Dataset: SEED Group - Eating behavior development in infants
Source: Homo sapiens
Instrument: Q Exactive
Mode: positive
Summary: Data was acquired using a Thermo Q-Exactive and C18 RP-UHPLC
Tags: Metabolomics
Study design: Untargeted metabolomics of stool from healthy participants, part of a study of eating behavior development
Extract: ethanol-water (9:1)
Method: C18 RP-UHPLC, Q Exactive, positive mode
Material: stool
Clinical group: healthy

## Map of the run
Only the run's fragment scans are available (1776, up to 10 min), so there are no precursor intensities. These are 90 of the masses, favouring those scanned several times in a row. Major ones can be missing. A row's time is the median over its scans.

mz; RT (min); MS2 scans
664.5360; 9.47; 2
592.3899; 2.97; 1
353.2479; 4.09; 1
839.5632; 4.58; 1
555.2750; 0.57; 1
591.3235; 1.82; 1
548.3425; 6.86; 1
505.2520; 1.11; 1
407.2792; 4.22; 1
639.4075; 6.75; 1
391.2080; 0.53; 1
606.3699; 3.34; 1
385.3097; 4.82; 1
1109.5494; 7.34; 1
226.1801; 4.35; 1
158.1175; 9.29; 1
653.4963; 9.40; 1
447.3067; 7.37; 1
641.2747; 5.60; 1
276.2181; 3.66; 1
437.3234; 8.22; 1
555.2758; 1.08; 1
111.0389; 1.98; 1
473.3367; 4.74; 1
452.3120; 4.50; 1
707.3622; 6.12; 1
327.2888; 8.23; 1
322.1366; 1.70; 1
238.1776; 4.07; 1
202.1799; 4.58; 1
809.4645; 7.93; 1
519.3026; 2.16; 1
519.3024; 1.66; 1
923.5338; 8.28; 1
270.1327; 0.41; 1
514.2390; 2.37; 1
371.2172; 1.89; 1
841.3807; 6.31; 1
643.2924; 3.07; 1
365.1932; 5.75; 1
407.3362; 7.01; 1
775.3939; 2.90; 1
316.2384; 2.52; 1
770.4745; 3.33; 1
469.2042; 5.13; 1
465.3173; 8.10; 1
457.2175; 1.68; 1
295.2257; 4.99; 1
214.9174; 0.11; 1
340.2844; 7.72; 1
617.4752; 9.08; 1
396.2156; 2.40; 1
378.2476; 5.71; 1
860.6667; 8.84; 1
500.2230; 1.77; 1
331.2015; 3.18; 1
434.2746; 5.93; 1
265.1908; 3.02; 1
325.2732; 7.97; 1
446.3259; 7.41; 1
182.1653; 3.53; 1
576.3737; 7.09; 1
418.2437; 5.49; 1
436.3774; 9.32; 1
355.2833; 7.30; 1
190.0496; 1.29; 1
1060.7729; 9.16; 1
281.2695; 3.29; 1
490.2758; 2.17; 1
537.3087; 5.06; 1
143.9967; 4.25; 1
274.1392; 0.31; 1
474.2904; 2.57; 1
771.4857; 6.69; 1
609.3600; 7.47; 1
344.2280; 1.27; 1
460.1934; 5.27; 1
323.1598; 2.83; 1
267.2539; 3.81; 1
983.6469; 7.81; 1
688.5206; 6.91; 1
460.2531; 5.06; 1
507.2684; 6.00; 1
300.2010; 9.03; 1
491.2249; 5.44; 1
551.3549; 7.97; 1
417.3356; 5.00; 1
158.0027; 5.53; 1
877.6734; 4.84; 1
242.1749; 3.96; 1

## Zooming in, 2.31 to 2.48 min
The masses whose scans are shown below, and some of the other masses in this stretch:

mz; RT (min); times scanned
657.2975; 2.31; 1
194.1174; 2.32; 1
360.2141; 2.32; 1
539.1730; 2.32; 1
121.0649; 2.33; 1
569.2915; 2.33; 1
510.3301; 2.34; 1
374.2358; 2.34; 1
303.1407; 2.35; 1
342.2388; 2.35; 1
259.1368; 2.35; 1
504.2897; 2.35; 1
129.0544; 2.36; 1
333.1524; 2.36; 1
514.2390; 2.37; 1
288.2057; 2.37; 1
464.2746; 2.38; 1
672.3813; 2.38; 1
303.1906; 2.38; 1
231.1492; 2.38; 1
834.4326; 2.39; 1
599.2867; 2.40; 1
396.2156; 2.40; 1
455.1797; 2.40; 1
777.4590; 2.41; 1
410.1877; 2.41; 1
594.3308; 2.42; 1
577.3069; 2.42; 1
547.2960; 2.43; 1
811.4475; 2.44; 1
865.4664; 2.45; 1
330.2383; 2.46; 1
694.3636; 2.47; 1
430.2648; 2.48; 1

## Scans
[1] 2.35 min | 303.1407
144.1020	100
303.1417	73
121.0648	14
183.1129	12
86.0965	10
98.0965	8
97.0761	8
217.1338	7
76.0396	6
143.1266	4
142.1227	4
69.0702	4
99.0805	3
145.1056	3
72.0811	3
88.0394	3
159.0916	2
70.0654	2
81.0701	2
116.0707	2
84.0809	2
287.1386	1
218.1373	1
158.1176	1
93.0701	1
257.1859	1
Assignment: Ion formula C12H24NaO7+; adduct and structure open. Another ion of the same compound would help confirm this.

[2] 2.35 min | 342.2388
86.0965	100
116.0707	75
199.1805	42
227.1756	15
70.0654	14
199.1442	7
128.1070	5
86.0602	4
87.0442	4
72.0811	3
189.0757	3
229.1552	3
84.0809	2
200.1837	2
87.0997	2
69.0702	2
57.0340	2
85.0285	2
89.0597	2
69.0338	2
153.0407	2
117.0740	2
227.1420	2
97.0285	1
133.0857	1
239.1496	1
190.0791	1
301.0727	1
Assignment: [M+H]+ of C17H31N3O4; a weak lead is Ile-Ile-Pro, CCC(C)C(N)C(=O)NC(C(=O)N1CCCC1C(=O)O)C(C)CC or something close to it. Estimated probability 0.52.
Peak formulas, by exact mass: 70.0654 = C4H8N+; 86.0602 = C4H8NO+; 86.0965 = C5H12N+; 87.0442 = C4H7O2+; 116.0707 = C5H10NO2+; 128.1070 = C7H14NO+; 199.1442 = C10H19N2O2+; 199.1805 = C11H23N2O+; 227.1756 = C12H23N2O2+
Ranked candidates for C17H31N3O4 [M+H]+: Ile-Ile-Pro, CCC(C)C(N)C(=O)NC(C(=O)N1CCCC1C(=O)O)C(C)CC (0.25); Ile-Leu-Pro, CCC(C)C(N)C(=O)NC(CC(C)C)C(=O)N1CCCC1C(=O)O (0.08); Leu-Ile-Pro, CCC(C)C(NC(=O)C(N)CC(C)C)C(=O)N1CCCC1C(=O)O (0.05); Leu-Leu-Pro, CC(C)CC(N)C(=O)NC(CC(C)C)C(=O)N1CCCC1C(=O)O (0.05); none of these (0.57)

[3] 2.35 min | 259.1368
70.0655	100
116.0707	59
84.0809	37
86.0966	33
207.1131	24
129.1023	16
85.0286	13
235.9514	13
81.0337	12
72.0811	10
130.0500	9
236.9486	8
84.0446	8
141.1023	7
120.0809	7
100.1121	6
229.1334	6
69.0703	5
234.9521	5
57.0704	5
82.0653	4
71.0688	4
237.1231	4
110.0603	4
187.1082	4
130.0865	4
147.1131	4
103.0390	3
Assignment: Small ions: 129.1023 C6H13N2O+, 116.0707 C5H10NO2+, 85.0286 C4H5O2+, 81.0337 C5H5O+, 72.0811 C4H10N+, 70.0655 C4H8N+, 69.0703 C5H9+. Often a marker: 70.0655 (proline immonium); isomers are possible. No formula scored well. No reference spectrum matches.

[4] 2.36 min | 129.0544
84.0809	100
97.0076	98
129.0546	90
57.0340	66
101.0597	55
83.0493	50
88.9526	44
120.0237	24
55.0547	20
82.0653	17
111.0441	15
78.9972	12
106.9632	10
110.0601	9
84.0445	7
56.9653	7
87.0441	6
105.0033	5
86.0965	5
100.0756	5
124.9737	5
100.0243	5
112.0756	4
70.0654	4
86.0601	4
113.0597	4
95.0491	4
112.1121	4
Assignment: Precursor loses H2O to 111.0441, CO to 101.0597, CH2O2 to 83.0493, C2H2O3 to 55.0547. Small ions: 111.0441 C6H7O2+, 101.0597 C5H9O2+, 87.0441 C4H7O2+, 84.0445 C4H6NO+, 83.0493 C5H7O+, 57.0340 C3H5O+, 55.0547 C4H7+. No formula scored well. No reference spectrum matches.

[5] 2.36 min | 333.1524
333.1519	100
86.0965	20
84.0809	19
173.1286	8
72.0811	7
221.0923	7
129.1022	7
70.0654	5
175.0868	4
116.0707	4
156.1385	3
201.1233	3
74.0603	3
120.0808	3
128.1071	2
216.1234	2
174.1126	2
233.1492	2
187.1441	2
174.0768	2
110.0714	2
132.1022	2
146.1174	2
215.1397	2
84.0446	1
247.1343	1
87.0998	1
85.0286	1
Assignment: Small ions: 174.1126 C8H16NO3+, 173.1286 C8H17N2O2+, 156.1385 C9H18NO+, 132.1022 C6H14NO2+, 129.1022 C6H13N2O+, 128.1071 C7H14NO+, 120.0808 C8H10N+, 116.0707 C5H10NO2+, 86.0965 C5H12N+, 85.0286 C4H5O2+, 84.0809 C5H10N+, 84.0446 C4H6NO+, 74.0603 C3H8NO+, 72.0811 C4H10N+, 70.0654 C4H8N+. Often a marker: 86.0965 (leucine or isoleucine immonium), 84.0809 (lysine or pipecolate immonium), 70.0654 (proline immonium); isomers are possible. No formula scored well. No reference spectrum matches.

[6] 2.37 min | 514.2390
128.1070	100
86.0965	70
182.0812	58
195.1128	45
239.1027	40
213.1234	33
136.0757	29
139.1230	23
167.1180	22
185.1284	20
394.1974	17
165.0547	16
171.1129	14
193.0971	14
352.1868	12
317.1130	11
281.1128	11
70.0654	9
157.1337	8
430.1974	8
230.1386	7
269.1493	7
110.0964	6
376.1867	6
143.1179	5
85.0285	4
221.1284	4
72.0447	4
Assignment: Likely formula C23H35N3O10 ([M+H]+, ion C23H36N3O10+). Estimated probability 0.81.
Peak formulas, by exact mass: 70.0654 = C4H8N+; 72.0447 = C3H6NO+; 85.0285 = C4H5O2+; 86.0965 = C5H12N+; 110.0964 = C7H12N+; 128.1070 = C7H14NO+; 136.0757 = C8H10NO+; 139.1230 = C8H15N2+; 143.1179 = C7H15N2O+; 157.1337 = C8H17N2O+; 165.0547 = C9H9O3+; 167.1180 = C9H15N2O+; 171.1129 = C8H15N2O2+; 182.0812 = C9H12NO3+; 185.1284 = C9H17N2O2+; 193.0971 = C10H13N2O2+; 195.1128 = C10H15N2O2+; 213.1234 = C10H17N2O3+; 221.1284 = C12H17N2O2+; 230.1386 = C11H20NO4+; 239.1027 = C11H15N2O4+; 269.1493 = C13H21N2O4+; 281.1128 = C13H17N2O5+; 352.1868 = C17H26N3O5+; 376.1867 = C19H26N3O5+; 394.1974 = C19H28N3O6+; 430.1974 = C22H28N3O6+

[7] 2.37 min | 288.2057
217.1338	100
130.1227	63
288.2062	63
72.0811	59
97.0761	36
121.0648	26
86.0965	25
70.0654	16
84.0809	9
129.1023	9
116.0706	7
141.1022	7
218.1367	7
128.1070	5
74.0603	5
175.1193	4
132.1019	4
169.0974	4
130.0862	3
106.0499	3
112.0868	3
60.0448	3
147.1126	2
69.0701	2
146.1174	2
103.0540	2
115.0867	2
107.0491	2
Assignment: Small ions: 141.1022 C7H13N2O+, 130.1227 C7H16NO+, 129.1023 C6H13N2O+, 121.0648 C8H9O+, 97.0761 C5H9N2+, 86.0965 C5H12N+, 84.0809 C5H10N+, 72.0811 C4H10N+, 70.0654 C4H8N+. Often a marker: 86.0965 (leucine or isoleucine immonium), 70.0654 (proline immonium); isomers are possible. No formula scored well. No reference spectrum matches.

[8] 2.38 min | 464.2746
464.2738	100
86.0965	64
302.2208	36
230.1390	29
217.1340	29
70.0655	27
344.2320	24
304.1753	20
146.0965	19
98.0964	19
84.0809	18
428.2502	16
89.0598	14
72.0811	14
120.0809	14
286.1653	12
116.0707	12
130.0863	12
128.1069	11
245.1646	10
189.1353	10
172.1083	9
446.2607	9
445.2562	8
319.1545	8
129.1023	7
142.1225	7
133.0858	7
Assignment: Precursor loses C6H10O5 to 302.2208. Tentative formulas, best first: C24H38N3O6+ 0.62. If right, neutral C24H37N3O6, [M+H]+. Assuming C24H38N3O6+: fragments: 344.2320 C20H30N3O2+, 319.1545 C18H23O5+, 304.1753 C14H26NO6+, 286.1653 C14H24NO5+, 245.1646 C15H21N2O+, 230.1390 C11H20NO4+, 217.1340 C13H17N2O+, 172.1083 C7H14N3O2+, 146.0965 C10H12N+, 142.1225 C8H16NO+, 130.0863 C6H12NO2+, 129.1023 C6H13N2O+, 128.1069 C7H14NO+, 120.0809 C8H10N+, 116.0707 C5H10NO2+, 98.0964 C6H12N+, 86.0965 C5H12N+, 84.0809 C5H10N+, 72.0811 C4H10N+, 70.0655 C4H8N+. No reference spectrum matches.

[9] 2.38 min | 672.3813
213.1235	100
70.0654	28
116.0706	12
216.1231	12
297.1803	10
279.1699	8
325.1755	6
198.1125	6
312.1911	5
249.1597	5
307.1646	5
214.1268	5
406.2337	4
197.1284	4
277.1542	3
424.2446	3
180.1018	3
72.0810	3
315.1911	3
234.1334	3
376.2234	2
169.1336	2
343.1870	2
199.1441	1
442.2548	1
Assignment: Likely formula C31H53N5O11 ([M+H]+, ion C31H54N5O11+). Another ion of the same compound would help confirm this. Estimated probability 0.71.
Peak formulas, by exact mass: 70.0654 = C4H8N+; 116.0706 = C5H10NO2+; 198.1125 = C10H16NO3+; 213.1235 = C10H17N2O3+; 216.1231 = C10H18NO4+; 249.1597 = C14H21N2O2+; 279.1699 = C15H23N2O3+; 297.1803 = C15H25N2O4+; 307.1646 = C16H23N2O4+; 312.1911 = C15H26N3O4+; 325.1755 = C16H25N2O5+; 406.2337 = C21H32N3O5+

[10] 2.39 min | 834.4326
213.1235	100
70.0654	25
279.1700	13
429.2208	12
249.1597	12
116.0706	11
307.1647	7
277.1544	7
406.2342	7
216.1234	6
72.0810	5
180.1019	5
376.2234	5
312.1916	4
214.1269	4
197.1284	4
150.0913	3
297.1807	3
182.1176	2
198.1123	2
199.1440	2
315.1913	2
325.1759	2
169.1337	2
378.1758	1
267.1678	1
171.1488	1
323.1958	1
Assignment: Small ions: 116.0706 C5H10NO2+, 70.0654 C4H8N+. Often a marker: 70.0654 (proline immonium); isomers are possible. No formula scored well. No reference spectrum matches.

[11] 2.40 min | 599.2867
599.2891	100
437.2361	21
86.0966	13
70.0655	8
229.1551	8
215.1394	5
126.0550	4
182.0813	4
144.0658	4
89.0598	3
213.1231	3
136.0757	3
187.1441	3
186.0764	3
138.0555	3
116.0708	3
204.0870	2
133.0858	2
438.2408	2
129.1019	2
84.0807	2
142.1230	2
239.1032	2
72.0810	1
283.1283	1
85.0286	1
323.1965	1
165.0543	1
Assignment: Precursor loses C6H10O5 to 437.2361. Small ions: 144.0658 C6H10NO3+, 142.1230 C8H16NO+, 138.0555 C7H8NO2+, 136.0757 C8H10NO+, 126.0550 C6H8NO2+, 116.0708 C5H10NO2+, 89.0598 C4H9O2+, 86.0966 C5H12N+, 85.0286 C4H5O2+, 84.0807 C5H10N+, 72.0810 C4H10N+, 70.0655 C4H8N+. Often a marker: 136.0757 (tyrosine immonium), 89.0598 (polyethylene glycol unit), 86.0966 (leucine or isoleucine immonium); isomers are possible. No formula scored well. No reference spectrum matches.

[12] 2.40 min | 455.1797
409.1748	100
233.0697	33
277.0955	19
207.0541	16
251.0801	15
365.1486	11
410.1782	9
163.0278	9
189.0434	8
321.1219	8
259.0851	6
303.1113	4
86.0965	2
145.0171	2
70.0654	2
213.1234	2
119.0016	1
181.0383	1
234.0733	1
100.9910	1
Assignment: Reads as metal adduct ion. Estimated probability 0.56.

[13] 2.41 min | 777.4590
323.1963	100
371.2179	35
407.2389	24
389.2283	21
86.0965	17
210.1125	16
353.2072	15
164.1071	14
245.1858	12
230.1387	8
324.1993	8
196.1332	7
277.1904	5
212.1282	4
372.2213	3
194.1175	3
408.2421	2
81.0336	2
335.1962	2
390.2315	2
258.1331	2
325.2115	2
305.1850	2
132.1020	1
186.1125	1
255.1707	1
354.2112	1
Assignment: Small ions: 164.1071 C10H14NO+, 86.0965 C5H12N+. Often a marker: 86.0965 (leucine or isoleucine immonium); isomers are possible. No formula scored well. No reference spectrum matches.

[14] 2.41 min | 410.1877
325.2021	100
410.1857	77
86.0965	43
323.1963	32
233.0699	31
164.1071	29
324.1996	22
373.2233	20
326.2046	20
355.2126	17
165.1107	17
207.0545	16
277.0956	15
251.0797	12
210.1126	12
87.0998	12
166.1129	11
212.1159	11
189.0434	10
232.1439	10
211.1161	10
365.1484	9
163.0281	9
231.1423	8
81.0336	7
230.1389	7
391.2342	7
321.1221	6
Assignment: Small ions: 164.1071 C10H14NO+, 86.0965 C5H12N+, 81.0336 C5H5O+. Often a marker: 86.0965 (leucine or isoleucine immonium); isomers are possible. No formula scored well. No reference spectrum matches.

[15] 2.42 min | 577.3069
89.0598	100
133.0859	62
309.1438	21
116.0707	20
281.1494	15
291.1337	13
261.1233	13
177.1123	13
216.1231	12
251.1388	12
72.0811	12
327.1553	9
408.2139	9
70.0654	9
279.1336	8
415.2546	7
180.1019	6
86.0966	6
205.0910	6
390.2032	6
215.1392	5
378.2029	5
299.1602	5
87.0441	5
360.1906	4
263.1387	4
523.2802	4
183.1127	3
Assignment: Likely formula C24H48O15 ([M+H]+, ion C24H49O15+). A better scan would help confirm this. Estimated probability 0.82.
Peak formulas, by exact mass: 87.0441 = C4H7O2+; 89.0598 = C4H9O2+; 133.0859 = C6H13O3+; 177.1123 = C8H17O4+; 415.2546 = C18H39O10+
Ranked candidates for C24H48O15 [M+H]+: OCCOCCOCCOCCOCCOCCOCCOCCOCCOC1OC(CO)C(O)C(O)C1O (in silico) (0.18); none of these (0.82)

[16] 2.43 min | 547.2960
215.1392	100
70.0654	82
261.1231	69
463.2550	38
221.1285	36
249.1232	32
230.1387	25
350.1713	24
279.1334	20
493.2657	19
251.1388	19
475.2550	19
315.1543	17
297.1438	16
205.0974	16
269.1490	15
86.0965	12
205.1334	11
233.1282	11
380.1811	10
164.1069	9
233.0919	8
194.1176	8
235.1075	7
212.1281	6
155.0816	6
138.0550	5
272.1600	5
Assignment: Precursor loses 3 H2O to 493.2657. Small ions: 155.0816 C7H11N2O2+, 138.0550 C7H8NO2+, 86.0965 C5H12N+, 70.0654 C4H8N+. Often a marker: 70.0654 (proline immonium); isomers are possible. Tentative formulas, best first: C24H43N4O10+ 0.12. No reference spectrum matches.

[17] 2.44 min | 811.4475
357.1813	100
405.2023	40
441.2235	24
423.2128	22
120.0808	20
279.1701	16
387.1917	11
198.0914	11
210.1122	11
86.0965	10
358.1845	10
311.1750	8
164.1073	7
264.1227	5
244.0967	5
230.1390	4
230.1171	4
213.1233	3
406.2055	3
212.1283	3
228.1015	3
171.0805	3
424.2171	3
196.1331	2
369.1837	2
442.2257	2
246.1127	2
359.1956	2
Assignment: Small ions: 164.1073 C10H14NO+, 120.0808 C8H10N+, 86.0965 C5H12N+. Often a marker: 120.0808 (phenylalanine immonium); isomers are possible. No formula scored well. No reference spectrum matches.

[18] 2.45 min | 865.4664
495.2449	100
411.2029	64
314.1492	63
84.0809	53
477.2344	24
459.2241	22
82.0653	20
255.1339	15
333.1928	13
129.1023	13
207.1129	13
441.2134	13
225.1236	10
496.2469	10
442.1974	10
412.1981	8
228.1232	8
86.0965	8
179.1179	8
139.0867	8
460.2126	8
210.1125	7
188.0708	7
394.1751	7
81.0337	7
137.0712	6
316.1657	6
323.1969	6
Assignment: Small ions: 139.0867 C7H11N2O+, 137.0712 C7H9N2O+, 129.1023 C6H13N2O+, 86.0965 C5H12N+, 84.0809 C5H10N+, 82.0653 C5H8N+, 81.0337 C5H5O+. Often a marker: 84.0809 (lysine or pipecolate immonium); isomers are possible. No formula scored well. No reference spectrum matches.

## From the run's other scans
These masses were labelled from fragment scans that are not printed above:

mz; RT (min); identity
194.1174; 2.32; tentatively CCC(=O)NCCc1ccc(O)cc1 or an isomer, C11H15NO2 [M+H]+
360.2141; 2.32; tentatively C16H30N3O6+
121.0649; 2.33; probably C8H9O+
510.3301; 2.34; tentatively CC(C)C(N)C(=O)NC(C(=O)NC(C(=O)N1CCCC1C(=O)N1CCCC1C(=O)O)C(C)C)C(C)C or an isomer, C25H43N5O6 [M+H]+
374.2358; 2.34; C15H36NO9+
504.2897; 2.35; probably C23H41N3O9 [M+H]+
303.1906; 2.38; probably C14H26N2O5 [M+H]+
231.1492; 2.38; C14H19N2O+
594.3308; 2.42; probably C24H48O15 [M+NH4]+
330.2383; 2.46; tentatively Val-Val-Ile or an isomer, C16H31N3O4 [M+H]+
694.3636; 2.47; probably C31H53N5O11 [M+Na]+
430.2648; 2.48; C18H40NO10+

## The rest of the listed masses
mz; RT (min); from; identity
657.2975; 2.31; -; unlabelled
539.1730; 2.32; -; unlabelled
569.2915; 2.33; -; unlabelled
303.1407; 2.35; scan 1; probably C12H24NaO7+
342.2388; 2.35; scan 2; tentatively Ile-Ile-Pro or an isomer, C17H31N3O4 [M+H]+
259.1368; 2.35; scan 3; unlabelled
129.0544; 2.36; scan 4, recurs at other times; unlabelled (perhaps background, or a peak's tail)
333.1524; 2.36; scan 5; unlabelled
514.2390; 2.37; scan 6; probably C23H35N3O10 [M+H]+
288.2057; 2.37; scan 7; unlabelled
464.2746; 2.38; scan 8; unlabelled
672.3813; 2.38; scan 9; probably C31H53N5O11 [M+H]+
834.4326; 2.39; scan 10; unlabelled
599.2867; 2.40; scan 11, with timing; probably [M+Na]+ of the molecule that gives 577.3069 (C24H48O15)
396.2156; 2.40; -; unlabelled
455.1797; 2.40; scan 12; probably a metal adduct ion
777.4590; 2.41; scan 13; unlabelled
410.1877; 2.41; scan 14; unlabelled
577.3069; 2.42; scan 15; probably C24H48O15 [M+H]+
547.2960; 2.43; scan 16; unlabelled
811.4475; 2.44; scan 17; unlabelled
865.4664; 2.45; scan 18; unlabelled

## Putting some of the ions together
- At 2.42 min, 2 masses probably come from one molecule, C24H48O15: 577.3069 [M+H]+ and 599.2867 [M+Na]+.